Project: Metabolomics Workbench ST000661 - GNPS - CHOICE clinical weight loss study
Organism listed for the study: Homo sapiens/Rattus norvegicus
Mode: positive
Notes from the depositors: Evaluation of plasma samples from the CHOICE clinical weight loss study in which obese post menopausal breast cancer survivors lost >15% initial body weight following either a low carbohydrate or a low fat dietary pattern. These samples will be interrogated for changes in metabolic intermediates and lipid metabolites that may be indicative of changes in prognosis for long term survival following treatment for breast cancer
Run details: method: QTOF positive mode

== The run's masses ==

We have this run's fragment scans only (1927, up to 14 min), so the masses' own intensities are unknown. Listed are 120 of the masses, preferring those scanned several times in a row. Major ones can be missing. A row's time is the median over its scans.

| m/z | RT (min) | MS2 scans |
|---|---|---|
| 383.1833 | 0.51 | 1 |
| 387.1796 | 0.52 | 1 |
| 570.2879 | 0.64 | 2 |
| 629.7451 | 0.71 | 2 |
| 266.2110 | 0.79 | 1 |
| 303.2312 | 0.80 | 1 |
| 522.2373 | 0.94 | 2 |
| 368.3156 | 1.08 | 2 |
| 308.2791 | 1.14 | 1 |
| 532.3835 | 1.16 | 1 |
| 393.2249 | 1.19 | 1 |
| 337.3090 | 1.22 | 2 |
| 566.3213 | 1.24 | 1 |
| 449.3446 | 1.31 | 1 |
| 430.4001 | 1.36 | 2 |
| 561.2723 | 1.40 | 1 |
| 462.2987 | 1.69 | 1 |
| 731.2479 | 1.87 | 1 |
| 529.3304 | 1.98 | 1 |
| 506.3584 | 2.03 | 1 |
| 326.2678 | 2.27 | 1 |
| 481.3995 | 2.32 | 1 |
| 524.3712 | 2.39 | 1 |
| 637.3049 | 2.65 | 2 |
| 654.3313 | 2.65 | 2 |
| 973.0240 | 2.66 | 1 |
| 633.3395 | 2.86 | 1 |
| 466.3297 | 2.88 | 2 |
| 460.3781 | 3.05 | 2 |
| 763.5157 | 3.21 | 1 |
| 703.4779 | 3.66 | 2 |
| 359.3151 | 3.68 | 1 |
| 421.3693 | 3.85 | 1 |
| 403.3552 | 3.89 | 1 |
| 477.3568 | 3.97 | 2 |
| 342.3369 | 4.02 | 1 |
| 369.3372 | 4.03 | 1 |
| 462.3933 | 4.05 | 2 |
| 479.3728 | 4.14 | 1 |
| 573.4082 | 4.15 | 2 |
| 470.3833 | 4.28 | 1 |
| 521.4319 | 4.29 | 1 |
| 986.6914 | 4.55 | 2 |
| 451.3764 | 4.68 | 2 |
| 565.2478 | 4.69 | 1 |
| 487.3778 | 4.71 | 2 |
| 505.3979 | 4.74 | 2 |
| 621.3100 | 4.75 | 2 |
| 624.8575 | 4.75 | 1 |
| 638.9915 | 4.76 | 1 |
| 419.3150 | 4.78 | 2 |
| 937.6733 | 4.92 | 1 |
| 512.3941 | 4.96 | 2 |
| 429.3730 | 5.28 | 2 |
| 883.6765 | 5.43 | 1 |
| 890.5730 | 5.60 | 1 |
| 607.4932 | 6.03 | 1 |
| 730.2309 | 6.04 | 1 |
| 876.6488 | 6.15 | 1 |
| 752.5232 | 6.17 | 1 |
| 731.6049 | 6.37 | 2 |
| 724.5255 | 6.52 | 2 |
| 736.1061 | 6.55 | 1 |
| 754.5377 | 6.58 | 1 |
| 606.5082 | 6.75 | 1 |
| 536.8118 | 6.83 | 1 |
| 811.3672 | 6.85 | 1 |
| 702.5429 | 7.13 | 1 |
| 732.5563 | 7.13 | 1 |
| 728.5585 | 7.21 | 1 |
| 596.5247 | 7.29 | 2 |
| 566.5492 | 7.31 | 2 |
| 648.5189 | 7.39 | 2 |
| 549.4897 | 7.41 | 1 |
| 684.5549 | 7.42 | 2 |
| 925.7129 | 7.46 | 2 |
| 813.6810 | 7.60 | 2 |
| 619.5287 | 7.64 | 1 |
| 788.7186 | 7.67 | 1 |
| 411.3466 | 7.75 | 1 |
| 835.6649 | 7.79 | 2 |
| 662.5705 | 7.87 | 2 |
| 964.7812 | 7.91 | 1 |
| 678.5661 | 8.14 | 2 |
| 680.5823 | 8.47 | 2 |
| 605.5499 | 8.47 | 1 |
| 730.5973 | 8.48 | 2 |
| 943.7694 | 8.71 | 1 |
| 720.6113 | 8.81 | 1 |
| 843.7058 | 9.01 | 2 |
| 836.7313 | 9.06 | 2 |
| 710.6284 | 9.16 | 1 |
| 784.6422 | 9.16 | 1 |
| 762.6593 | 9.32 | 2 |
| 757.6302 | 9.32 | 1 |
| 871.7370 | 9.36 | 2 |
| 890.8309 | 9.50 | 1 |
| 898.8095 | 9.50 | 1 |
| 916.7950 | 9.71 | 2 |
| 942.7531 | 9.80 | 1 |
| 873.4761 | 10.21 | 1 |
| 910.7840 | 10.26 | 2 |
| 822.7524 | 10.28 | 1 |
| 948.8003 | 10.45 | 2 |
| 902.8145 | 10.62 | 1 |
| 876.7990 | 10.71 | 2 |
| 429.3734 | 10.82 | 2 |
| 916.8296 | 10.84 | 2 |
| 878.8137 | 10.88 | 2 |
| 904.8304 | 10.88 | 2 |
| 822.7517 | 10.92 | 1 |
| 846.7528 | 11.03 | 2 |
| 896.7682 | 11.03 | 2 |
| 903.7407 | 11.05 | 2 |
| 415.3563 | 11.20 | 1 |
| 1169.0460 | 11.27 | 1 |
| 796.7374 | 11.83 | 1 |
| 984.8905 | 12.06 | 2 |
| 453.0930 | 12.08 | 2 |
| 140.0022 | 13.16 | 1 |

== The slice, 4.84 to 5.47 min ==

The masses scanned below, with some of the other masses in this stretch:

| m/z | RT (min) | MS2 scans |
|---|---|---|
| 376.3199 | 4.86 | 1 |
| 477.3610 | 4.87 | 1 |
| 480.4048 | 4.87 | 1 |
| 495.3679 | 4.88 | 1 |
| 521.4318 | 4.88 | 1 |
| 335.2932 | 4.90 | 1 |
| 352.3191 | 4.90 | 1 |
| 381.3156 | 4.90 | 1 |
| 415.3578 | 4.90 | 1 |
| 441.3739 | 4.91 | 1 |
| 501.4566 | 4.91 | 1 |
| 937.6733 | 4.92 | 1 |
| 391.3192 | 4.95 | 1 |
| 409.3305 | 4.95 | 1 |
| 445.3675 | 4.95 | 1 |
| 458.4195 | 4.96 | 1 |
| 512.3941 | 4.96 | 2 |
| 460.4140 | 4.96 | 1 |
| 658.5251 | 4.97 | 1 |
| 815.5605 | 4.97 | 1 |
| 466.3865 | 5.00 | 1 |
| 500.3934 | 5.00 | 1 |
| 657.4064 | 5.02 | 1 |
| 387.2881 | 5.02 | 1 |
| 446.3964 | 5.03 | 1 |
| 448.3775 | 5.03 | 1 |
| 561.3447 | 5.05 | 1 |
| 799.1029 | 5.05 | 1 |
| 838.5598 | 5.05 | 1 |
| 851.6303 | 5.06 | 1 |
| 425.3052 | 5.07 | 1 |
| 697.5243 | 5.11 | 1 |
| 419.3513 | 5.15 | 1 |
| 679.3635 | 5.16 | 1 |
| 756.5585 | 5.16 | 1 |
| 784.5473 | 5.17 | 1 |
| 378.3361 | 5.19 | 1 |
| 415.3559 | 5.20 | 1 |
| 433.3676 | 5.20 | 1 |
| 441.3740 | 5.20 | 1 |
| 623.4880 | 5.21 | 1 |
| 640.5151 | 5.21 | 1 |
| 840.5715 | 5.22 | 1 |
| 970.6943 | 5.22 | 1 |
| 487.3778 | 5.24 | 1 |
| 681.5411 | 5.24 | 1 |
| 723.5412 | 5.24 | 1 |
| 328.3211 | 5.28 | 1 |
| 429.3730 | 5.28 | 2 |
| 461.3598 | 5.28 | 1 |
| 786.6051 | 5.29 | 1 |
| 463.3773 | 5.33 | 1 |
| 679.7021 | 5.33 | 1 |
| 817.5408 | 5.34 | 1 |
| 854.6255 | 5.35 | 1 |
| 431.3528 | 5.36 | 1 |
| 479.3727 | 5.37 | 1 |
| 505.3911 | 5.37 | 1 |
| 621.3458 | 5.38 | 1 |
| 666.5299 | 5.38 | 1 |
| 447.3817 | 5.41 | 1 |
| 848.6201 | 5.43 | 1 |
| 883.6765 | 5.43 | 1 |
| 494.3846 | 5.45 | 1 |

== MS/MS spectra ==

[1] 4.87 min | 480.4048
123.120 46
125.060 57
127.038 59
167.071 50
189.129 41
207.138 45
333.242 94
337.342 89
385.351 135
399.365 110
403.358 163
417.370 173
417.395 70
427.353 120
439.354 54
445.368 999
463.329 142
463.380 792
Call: Likely formula C29H50O4 ([M+NH4]+, ion C29H54NO4+).
Chance of each structure for C29H50O4 [M+NH4]+:
  Alpha-Tocospiro A, CC(=O)C1(O)C(C)=C(C)C(=O)C12CCC(C)(CCCC(C)CCCC(C)CCCC(C)C)O2 0.11
  CC(=O)C12OC(C)(CCCC(C)CCCC(C)CCCC(C)C)CCC1(O)C(=O)C(C)=C2C 0.07
  something else 0.82
Annotated peaks:
  125.060 C7H9O2+
  167.071 C9H11O3+
  207.138 C13H19O2+
  399.365 C28H47O+
  403.358 C27H47O2+ (loss of C2H7NO2)
  445.368 C29H49O3+ (loss of H2O + NH3)
  463.380 C29H51O4+ (loss of NH3)

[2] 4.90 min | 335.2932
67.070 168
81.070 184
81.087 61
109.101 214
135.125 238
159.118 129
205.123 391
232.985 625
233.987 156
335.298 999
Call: Low-mass fragments fit 109.101 C8H13+, 81.070 C6H9+. No formula scored well. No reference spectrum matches.

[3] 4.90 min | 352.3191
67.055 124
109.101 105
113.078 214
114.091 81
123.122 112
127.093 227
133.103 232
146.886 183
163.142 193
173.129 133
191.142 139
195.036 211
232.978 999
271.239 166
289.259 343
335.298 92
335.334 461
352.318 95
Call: Low-mass fragments fit 109.101 C8H13+, 67.055 C5H7+. No formula scored well. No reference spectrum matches.

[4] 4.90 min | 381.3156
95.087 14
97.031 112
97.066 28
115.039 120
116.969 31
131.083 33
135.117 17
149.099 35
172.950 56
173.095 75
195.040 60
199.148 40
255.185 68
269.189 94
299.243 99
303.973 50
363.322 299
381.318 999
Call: Low-mass fragments fit 135.117 C10H15+, 115.039 C5H7O3+. No formula scored well. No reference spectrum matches.

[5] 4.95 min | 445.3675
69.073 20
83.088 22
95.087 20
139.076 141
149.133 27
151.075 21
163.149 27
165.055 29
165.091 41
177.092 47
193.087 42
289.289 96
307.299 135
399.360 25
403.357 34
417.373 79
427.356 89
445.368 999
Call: The ion is C29H49O3+.
Annotated peaks:
  139.076 C8H11O2+
  149.133 C11H17+
  151.075 C9H11O2+
  163.149 C12H19+
  165.055 C9H9O3+
  165.091 C10H13O2+
  177.092 C11H13O2+
  193.087 C11H13O3+
  289.289 C21H37+
  307.299 C21H39O+
  403.357 C27H47O2+ (loss of C2H2O)
  417.373 C28H49O2+ (loss of CO)
  427.356 C29H47O2+ (loss of H2O)
  445.368 C29H49O3+ precursor

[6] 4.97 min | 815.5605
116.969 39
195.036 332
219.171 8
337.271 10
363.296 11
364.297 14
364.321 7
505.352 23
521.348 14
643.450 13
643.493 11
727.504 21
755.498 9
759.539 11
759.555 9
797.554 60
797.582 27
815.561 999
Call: A weak lead: PC 36:4;O2, C44H80NO10P, [M+H]+. The selected precursor is its M+1 isotope peak.

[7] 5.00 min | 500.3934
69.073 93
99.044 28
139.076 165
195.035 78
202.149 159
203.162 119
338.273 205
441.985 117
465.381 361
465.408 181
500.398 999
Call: Low-mass fragments fit 139.076 C8H11O2+, 99.044 C5H7O2+. No formula scored well. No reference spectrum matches.

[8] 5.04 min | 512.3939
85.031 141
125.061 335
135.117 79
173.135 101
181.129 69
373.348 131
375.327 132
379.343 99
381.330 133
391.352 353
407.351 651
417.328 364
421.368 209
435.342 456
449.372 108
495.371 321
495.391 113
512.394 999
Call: Likely formula C29H50O6 ([M+NH4]+, ion C29H54NO6+). This scan alone may not settle the call.
Annotated peaks:
  125.061 C7H9O2+
  135.117 C10H15+
  373.348 C26H45O+
  375.327 C25H43O2+
  407.351 C26H47O3+
  421.368 C27H49O3+ (loss of C2H5NO3)
  495.371 C29H51O6+ (loss of NH3)
  495.391 C29H53NO5+•
  512.394 C29H54NO6+ precursor

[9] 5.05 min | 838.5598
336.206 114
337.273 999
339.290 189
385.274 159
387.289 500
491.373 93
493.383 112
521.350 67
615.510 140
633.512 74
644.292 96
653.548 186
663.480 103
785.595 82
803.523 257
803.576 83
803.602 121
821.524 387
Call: Ion formula probably C46H81NO10P+. Another ion of the same compound would help confirm this.
Annotated peaks:
  337.273 C21H37O3+
  339.290 C21H39O3+
  385.274 C25H37O3+
  387.289 C25H39O3+
  491.373 C30H51O5+
  493.383 C30H54O3P+
  521.350 C30H49O7+
  615.510 C36H72O5P+
  803.523 C46H76O9P+ (loss of H2O + NH3)

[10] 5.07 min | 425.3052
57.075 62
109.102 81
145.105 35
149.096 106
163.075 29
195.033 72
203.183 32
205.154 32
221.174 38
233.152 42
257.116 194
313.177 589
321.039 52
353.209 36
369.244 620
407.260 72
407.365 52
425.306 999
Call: Ion formula probably C28H41O3+. This scan alone may not settle the call.

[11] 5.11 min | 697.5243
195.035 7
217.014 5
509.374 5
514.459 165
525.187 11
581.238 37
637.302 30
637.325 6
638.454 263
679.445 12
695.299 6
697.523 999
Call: Lipid SM 32:1;O2 (C37H75N2O6P, [M+Na]+); chains and positions are not fixed.
Annotated peaks:
  514.459 C32H61NNaO2+
  638.454 C34H66NNaO6P+ (loss of C3H9N)
  697.523 C37H75N2NaO6P+ precursor

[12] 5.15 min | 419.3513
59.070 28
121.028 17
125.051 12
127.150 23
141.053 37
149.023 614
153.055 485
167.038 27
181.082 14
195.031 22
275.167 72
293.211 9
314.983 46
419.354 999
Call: Ion formula probably C27H47O3+. This scan alone may not settle the call.

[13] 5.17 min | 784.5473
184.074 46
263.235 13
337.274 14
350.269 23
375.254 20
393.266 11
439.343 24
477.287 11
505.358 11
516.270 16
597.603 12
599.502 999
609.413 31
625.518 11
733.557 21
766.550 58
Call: Ion formula probably C43H79NO9P+.
Annotated peaks:
  184.074 C5H15NO4P+
  599.502 C39H67O4+

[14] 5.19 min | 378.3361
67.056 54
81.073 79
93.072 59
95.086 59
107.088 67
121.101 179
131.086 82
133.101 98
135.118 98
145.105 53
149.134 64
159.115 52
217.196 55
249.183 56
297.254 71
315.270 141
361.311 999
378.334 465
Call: A weak lead: FA 22:4 ethyl ester, C24H40O2, [M+NH4]+.
Annotated peaks:
  95.086 C7H11+
  121.101 C9H13+
  131.086 C10H11+
  133.101 C10H13+
  135.118 C10H15+
  217.196 C16H25+
  315.270 C22H35O+
  361.311 C24H41O2+ (loss of NH3)
  378.334 C24H44NO2+ precursor

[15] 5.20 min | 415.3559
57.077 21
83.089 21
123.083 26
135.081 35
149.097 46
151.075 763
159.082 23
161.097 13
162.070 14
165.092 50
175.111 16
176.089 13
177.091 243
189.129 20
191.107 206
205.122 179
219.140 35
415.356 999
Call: The ion is C28H47O2+.
Annotated peaks:
  135.081 C9H11O+
  149.097 C10H13O+
  151.075 C9H11O2+
  165.092 C10H13O2+
  177.091 C11H13O2+
  191.107 C12H15O2+
  205.122 C13H17O2+
  415.356 C28H47O2+ precursor

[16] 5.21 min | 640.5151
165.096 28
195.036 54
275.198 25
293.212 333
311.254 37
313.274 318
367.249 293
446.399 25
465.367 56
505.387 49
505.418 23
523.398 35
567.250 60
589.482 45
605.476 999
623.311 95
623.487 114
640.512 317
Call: Likely formula C37H66O7 ([M+NH4]+, ion C37H70NO7+).
Annotated peaks:
  293.212 C18H29O3+
  313.274 C19H37O3+
  367.249 C21H35O5+
  605.476 C37H65O6+ (loss of H2O + NH3)
  623.487 C37H67O7+ (loss of NH3)
  640.512 C37H70NO7+ precursor

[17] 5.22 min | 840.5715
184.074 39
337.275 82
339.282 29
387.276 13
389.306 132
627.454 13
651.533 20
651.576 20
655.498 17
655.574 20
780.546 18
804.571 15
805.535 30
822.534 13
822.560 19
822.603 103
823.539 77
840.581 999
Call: Ion formula probably C46H83NO10P+.
Annotated peaks:
  184.074 C5H15NO4P+
  337.275 C21H37O3+
  387.276 C21H39O6+
  389.306 C25H41O3+
  805.535 C46H78O9P+ (loss of H2O + NH3)
  840.581 C46H83NO10P+ precursor

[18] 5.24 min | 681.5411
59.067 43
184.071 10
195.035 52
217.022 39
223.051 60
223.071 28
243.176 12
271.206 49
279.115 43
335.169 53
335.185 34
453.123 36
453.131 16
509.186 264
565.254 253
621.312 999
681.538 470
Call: Ion formula probably C39H73N2O7+. Another ion of the same compound would help confirm this. Much of the strong signal is not assigned to this ion.

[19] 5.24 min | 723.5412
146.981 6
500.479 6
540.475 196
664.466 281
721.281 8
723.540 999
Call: A weak lead: SM 34:2;O2, C39H77N2O6P, [M+Na]+.
Annotated peaks:
  540.475 C34H63NNaO2+
  664.466 C36H68NNaO6P+ (loss of C3H9N)
  723.540 C39H77N2NaO6P+ precursor

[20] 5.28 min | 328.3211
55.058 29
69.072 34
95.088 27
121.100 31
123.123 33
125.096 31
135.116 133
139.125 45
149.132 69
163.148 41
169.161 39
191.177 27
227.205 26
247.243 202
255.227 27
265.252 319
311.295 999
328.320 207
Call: Likely the lipid FA 18:1 ethyl ester (C20H38O2, [M+NH4]+).
Annotated peaks:
  135.116 C10H15+
  149.132 C11H17+
  163.148 C12H19+
  247.243 C18H31+
  265.252 C18H33O+
  311.295 C20H39O2+ (loss of NH3)
  328.320 C20H42NO2+ precursor

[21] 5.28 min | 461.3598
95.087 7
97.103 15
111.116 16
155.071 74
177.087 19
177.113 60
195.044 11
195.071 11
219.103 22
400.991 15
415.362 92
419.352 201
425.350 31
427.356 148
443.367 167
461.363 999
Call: Mass differences fit C2H2O to 419.352. Low-mass fragments fit 155.071 C8H11O3+. No formula scored well. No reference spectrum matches.

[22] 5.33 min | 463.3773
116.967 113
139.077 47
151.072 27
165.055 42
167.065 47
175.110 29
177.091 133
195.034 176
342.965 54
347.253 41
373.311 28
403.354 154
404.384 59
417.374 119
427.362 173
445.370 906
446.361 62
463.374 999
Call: Mass differences fit H2O to 445.370, CH2O2 to 417.374. Tentative formulas, best first: C29H51O4+, score 0.92. Top candidate: [M+H]+ of C29H50O4. Assuming C29H51O4+: fragments: 445.370 C29H49O3+, 417.374 C28H49O2+, 177.091 C11H13O2+, 165.055 C9H9O3+, 139.077 C8H11O2+. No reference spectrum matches.

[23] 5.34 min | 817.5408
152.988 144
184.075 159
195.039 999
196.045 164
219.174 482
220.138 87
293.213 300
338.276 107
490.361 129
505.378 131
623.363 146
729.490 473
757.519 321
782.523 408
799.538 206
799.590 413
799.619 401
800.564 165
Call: Ion formula probably C48H73N4O7+. This scan alone may not settle the call.

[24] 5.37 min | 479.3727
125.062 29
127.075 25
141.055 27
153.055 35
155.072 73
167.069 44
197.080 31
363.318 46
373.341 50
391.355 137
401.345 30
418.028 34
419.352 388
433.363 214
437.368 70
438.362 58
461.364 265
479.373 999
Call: Ion formula probably C29H51O5+. This scan alone may not settle the call.

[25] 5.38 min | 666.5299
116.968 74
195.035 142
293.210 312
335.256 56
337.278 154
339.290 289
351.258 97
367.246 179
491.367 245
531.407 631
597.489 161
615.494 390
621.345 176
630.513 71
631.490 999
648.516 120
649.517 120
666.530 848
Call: Ion formula probably C39H72NO7+. This scan alone may not settle the call.

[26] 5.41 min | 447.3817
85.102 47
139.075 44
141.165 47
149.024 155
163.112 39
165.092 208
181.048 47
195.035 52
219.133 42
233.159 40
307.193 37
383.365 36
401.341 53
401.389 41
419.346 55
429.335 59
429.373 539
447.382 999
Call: Likely formula C29H50O3 ([M+H]+, ion C29H51O3+). Likely class: Prenol lipids. This scan alone may not settle the call.
Chance of each structure for C29H50O3 [M+H]+:
  Tocopherylquinone, CC1=C(C)C(=O)C(CCC(C)(O)CCCC(C)CCCC(C)CCCC(C)C)=C(C)C1=O 0.45
  Cc1c(O)c(C)c2c(c1CO)OC(C)(CCCC(C)CCCC(C)CCCC(C)C)CC2 0.07
  Cc1c(C)c2c(c(C)c1O)CCC(C)(CCCC(C)CCCC(C)CCCC(C)(C)O)O2 0.05
  13-hydroxy-alpha-tocopherol, Cc1c(C)c2c(c(C)c1O)CCC(C)(CCCC(C)CCCC(C)CCCC(C)CO)O2 0.03
  something else 0.40
Annotated peaks:
  85.102 C6H13+
  139.075 C8H11O2+
  163.112 C11H15O+
  165.092 C10H13O2+
  401.341 C27H45O2+ (loss of C2H6O)
  429.373 C29H49O2+ (loss of H2O)
  447.382 C29H51O3+ precursor

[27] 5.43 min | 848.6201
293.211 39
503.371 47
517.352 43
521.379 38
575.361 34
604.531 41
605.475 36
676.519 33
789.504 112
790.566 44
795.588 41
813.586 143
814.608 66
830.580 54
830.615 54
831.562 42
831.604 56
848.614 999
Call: Mass differences fit H2O to 830.615, H2O + NH3 to 813.586. No formula scored well. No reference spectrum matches.

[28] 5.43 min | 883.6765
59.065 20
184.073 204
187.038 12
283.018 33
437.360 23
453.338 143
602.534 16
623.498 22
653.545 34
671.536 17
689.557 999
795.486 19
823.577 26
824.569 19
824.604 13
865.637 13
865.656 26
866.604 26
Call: The ion is C56H92NaO6+. Another ion of the same compound would help confirm this.

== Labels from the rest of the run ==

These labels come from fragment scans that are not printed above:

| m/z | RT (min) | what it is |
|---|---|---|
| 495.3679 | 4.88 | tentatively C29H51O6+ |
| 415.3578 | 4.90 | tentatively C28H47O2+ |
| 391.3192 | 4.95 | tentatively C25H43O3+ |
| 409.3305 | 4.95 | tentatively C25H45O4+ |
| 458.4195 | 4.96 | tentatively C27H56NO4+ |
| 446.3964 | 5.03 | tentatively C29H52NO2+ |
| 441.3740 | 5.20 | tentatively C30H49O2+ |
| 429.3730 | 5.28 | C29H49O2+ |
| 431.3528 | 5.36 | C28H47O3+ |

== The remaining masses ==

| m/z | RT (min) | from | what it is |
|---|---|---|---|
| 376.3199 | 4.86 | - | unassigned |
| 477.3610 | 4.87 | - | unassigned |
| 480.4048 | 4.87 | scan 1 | probably C29H50O4 [M+NH4]+ |
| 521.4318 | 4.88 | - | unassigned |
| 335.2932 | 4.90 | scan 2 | unassigned |
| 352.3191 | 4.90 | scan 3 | unassigned |
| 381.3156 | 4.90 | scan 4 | unassigned |
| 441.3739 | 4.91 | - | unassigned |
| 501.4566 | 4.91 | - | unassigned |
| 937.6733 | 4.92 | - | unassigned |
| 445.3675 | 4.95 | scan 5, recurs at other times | C29H49O3+ (perhaps background, or a peak's tail) |
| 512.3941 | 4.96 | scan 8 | probably C29H50O6 [M+NH4]+ |
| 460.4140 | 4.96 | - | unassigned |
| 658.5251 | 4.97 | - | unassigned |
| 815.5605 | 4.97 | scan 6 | perhaps an isotope peak of C44H81NO10P+ |
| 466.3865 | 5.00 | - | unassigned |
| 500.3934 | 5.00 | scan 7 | unassigned |
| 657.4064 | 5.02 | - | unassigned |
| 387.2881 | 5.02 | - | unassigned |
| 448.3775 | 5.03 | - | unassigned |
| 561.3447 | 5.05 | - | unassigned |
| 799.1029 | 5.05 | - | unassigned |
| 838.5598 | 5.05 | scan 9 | tentatively C46H81NO10P+ |
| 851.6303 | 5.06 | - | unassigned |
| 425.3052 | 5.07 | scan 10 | tentatively C28H41O3+ |
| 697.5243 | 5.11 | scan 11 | SM 32:1;O2, C37H75N2O6P [M+Na]+ |
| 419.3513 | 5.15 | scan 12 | tentatively C27H47O3+ |
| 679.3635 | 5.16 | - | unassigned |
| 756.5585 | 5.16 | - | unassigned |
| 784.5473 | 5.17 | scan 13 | tentatively C43H79NO9P+ |
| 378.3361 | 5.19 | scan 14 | tentatively FA 22:4 ethyl ester, C24H40O2 [M+NH4]+ |
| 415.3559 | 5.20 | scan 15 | C28H47O2+ |
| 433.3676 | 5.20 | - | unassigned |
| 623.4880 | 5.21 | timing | probably [M+H]+ of the molecule that gives 640.5151 (C37H66O7) |
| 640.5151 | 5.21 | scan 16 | probably C37H66O7 [M+NH4]+ |
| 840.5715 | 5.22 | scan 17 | tentatively C46H83NO10P+ |
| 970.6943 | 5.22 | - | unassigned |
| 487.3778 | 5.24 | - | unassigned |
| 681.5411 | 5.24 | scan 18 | tentatively C39H73N2O7+ (the spectrum may be mixed) |
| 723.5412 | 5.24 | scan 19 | tentatively SM 34:2;O2, C39H77N2O6P [M+Na]+ |
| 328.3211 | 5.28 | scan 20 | likely FA 18:1 ethyl ester, C20H38O2 [M+NH4]+ |
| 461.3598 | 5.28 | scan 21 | unassigned |
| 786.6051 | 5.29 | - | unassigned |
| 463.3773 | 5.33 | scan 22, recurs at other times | unassigned (perhaps background, or a peak's tail) |
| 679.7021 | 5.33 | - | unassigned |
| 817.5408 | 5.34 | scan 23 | tentatively C48H73N4O7+ |
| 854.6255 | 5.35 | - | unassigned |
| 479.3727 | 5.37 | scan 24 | tentatively C29H51O5+ |
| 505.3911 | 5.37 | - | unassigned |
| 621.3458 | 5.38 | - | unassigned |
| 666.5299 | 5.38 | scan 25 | tentatively C39H72NO7+ |
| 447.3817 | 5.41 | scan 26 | probably C29H50O3 [M+H]+ |
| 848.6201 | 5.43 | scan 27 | unassigned |
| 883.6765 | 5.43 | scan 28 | probably C56H92NaO6+ |
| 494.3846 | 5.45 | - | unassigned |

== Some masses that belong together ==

- At 5.21 min, 2 masses probably come from one molecule, C37H66O7: 640.5151 [M+NH4]+ and 623.4880 [M+H]+.